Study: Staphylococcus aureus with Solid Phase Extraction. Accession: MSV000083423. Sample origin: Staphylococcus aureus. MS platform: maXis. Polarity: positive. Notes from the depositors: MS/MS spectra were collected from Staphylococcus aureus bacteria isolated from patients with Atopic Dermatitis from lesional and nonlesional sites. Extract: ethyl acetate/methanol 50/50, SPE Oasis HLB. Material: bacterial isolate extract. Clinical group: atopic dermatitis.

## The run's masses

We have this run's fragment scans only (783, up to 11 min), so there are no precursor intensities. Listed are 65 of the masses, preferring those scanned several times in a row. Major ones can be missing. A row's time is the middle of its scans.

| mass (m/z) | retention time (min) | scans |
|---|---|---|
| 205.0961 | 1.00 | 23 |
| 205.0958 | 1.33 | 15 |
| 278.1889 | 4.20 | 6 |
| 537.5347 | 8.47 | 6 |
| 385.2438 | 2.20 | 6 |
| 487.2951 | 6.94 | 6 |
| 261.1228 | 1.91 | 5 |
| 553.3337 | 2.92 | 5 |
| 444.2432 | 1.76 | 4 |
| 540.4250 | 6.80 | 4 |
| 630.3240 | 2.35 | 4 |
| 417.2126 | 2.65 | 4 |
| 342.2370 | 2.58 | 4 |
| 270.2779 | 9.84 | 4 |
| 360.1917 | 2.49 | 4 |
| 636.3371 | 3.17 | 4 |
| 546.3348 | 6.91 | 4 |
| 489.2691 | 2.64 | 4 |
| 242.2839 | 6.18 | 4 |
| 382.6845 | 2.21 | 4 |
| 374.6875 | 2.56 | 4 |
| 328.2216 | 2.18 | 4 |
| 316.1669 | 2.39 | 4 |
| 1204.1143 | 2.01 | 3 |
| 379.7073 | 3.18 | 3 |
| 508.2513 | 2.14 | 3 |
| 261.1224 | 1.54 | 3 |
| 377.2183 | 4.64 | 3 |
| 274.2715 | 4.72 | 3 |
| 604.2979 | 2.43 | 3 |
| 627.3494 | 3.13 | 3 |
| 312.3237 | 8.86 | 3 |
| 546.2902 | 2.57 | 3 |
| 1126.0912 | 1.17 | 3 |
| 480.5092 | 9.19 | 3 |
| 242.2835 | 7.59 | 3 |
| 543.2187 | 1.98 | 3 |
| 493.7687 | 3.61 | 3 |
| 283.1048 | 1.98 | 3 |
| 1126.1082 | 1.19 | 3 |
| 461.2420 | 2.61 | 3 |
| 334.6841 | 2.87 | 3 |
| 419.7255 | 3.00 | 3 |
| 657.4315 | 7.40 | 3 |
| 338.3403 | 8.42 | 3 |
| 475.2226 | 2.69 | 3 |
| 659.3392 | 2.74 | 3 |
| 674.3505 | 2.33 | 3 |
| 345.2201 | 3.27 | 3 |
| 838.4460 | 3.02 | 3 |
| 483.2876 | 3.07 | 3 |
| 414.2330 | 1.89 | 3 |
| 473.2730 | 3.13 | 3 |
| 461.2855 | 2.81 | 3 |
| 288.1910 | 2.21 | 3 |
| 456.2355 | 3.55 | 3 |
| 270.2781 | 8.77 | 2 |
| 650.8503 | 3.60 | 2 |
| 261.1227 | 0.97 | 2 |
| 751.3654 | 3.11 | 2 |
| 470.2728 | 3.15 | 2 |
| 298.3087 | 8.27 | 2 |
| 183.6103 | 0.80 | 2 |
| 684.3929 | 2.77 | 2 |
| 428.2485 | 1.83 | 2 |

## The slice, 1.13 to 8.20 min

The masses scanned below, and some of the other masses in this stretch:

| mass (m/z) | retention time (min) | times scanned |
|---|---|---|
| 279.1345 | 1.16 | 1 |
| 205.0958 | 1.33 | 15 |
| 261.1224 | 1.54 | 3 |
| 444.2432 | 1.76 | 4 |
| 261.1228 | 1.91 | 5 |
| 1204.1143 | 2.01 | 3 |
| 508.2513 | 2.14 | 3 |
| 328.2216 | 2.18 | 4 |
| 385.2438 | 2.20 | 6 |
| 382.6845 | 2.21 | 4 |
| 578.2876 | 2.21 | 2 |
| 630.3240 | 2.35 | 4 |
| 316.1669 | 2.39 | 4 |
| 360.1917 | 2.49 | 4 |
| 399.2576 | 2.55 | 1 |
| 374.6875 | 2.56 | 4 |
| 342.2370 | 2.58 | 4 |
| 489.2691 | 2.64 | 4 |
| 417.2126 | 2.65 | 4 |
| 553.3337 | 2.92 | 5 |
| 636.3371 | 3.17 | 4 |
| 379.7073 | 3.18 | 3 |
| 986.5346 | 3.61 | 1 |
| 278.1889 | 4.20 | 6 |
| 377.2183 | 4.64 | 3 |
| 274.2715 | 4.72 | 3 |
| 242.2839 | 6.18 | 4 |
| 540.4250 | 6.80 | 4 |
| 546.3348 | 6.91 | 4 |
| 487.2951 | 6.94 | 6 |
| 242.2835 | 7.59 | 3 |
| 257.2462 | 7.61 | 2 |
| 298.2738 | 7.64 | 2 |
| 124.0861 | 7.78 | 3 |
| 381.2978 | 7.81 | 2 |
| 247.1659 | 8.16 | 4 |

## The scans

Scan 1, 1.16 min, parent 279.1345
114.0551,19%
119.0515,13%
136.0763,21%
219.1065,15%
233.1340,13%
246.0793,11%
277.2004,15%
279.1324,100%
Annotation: Ion formula probably C14H19N2O4+. Another ion of the same compound would help confirm this.

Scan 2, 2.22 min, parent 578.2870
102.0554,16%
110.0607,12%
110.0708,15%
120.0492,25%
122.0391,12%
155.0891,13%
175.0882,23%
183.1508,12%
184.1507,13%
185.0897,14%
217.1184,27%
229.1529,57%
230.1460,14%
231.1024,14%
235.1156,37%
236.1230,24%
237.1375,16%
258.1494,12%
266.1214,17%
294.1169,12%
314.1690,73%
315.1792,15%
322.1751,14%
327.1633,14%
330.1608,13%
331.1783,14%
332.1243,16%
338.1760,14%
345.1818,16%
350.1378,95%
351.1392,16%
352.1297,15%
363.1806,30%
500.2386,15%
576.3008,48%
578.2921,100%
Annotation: Losses from the precursor: C6H6 to 500.2386. Small ions: 102.0554 C4H8NO2+.

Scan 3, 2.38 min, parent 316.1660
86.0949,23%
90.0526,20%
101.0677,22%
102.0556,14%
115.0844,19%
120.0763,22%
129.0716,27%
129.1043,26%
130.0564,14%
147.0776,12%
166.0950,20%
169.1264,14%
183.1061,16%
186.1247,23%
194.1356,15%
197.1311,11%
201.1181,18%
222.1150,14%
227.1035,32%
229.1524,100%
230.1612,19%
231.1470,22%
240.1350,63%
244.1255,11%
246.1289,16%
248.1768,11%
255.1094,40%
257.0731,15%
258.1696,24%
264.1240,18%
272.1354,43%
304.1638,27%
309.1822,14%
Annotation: Small ions: 115.0844 C5H11N2O+, 102.0556 C4H8NO2+, 86.0949 C5H12N+. Possible markers: 86.0949 (leucine or isoleucine immonium). Formula candidates: C17H22N3O3+, score 0.31.

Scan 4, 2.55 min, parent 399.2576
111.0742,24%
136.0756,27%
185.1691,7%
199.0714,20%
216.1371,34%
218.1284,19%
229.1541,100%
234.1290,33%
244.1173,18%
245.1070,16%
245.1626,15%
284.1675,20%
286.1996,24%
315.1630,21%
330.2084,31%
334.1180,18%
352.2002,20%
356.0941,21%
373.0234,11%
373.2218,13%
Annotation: Ion formula probably C19H35N4O5+. A better scan would help confirm this.
Chance of each structure for C19H34N4O5 [M+H]+: CCC(C)C(NC(=O)C1CCCN1C(=O)C(NC(=O)C(C)N)C(C)C)C(=O)O 18%; CCC(C)C(NC(=O)C1CCCN1C(=O)C(NC(=O)CN)C(C)CC)C(=O)O (in silico) 4%; not listed 78%
Assigned peaks: m/z 136.0756 C8H10NO+; m/z 199.0714 C8H11N2O4+; m/z 216.1371 C14H18NO+; m/z 218.1284 C12H16N3O+; m/z 229.1541 C11H21N2O3+; m/z 244.1173 C11H18NO5+; m/z 245.1626 C10H21N4O3+; m/z 286.1996 C15H28NO4+; m/z 315.1630 C13H23N4O5+ (loss of C6H12)

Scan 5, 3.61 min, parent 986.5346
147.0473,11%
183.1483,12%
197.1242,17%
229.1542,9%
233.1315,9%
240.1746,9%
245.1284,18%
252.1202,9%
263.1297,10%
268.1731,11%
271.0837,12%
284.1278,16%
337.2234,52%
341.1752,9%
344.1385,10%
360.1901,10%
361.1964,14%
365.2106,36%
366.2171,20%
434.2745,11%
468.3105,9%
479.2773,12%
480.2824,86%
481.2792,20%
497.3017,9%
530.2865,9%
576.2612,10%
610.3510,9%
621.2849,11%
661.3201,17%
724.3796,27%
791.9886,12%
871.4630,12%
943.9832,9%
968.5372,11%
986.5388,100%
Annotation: Ion C51H72N9O11+, likely [M+H]+ of C51H71N9O11; structure open. Class: Carboxylic acids and derivatives. A better scan would help confirm this.
Chance of each structure for C51H71N9O11 [M+H]+: CCC(C)C(NC(=O)C1CCCN1C(=O)CNC(=O)C1CCCN1C(=O)C(Cc1ccccc1)NC(=O)C1CCCN1C(=O)C(Cc1ccc(O)cc1)NC(=O)C(N)C(C)C)C(=O)N1CCCC1C(=O)O 42%; CC(C)CC(NC(=O)C1CCCN1C(=O)CNC(=O)C1CCCN1C(=O)C(Cc1ccccc1)NC(=O)C1CCCN1C(=O)C(Cc1ccc(O)cc1)NC(=O)C(N)C(C)C)C(=O)N1CCCC1C(=O)O (in silico) 3%; not listed 55%
Assigned peaks: m/z 183.1483 C10H19N2O+; m/z 229.1542 C11H21N2O3+; m/z 233.1315 C18H17+; m/z 986.5388 C51H72N9O11+ precursor

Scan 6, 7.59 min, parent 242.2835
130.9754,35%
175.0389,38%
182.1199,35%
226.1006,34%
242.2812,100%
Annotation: Ion formula probably C16H36N+.

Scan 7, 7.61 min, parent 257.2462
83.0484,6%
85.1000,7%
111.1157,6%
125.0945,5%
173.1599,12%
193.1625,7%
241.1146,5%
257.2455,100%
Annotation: Ion formula probably C16H33O2+.
Assigned peaks: m/z 83.0484 C5H7O+; m/z 85.1000 C6H13+; m/z 111.1157 C8H15+; m/z 125.0945 C8H13O+; m/z 257.2455 C16H33O2+ precursor

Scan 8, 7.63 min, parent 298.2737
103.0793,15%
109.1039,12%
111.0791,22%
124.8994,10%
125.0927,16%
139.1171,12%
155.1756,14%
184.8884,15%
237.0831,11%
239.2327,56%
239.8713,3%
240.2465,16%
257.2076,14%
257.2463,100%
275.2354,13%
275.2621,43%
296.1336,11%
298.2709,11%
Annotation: Composition C18H36NO2+; not identified further. Some main peaks are unassigned, so the spectrum may be mixed.

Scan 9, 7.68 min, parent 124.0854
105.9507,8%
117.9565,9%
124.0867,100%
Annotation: Ion formula probably C6H10N3+. A better scan would help confirm this.

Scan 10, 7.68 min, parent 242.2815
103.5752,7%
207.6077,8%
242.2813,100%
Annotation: Ion formula probably C16H36N+. A better scan would help confirm this.

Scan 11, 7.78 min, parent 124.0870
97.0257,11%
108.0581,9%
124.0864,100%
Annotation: Ion formula probably C6H10N3+. A better scan would help confirm this.

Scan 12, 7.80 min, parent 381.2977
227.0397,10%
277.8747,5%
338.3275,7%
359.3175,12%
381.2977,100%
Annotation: Composition C21H42NaO4+; not identified further. Another ion of the same compound would help confirm this.

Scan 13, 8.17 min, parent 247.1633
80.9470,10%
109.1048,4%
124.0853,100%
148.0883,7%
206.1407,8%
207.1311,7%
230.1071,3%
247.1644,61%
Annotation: Ion formula probably C12H19N6+.
Assigned peaks: m/z 124.0853 C6H10N3+; m/z 206.1407 C10H16N5+ (loss of C2H3N); m/z 247.1644 C12H19N6+ precursor

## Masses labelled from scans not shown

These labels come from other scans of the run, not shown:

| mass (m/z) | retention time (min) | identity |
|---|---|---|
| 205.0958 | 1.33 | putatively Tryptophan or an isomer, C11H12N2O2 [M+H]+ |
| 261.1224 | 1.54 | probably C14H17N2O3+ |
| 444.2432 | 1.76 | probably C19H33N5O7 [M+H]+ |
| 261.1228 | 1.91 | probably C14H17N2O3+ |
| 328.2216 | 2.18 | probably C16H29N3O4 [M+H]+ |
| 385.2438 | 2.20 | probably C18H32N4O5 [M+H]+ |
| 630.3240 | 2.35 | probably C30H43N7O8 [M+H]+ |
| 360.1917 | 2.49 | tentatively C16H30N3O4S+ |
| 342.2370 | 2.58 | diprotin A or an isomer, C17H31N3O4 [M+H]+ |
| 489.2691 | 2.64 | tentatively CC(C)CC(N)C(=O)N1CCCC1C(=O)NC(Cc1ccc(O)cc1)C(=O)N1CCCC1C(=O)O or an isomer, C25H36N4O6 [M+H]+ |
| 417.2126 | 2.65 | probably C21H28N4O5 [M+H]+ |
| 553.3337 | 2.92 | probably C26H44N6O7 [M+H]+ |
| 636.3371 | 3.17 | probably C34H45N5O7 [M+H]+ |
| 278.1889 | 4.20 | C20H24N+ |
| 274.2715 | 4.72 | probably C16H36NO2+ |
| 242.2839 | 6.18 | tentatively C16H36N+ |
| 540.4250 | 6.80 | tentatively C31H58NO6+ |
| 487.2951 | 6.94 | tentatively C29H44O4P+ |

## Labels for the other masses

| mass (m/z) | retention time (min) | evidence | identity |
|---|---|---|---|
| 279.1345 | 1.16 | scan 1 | tentatively C14H19N2O4+ |
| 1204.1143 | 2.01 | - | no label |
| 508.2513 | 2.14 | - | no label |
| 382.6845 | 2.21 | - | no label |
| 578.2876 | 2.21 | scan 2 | no label |
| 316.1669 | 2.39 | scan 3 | no label |
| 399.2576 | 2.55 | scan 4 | tentatively C19H35N4O5+ |
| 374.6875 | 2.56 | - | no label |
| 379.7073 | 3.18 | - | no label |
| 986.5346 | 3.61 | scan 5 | probably C51H71N9O11 [M+H]+ |
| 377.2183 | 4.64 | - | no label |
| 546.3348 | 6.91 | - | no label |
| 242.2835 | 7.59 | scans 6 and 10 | tentatively C16H36N+ |
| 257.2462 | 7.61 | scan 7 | tentatively C16H33O2+ |
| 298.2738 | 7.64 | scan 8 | probably C18H36NO2+ (the spectrum may be mixed) |
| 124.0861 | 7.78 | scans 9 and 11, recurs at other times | tentatively C6H10N3+ (perhaps background, or a peak's tail) |
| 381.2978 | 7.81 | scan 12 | probably C21H42NaO4+ |
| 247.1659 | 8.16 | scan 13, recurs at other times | tentatively C12H19N6+ (perhaps background, or a peak's tail) |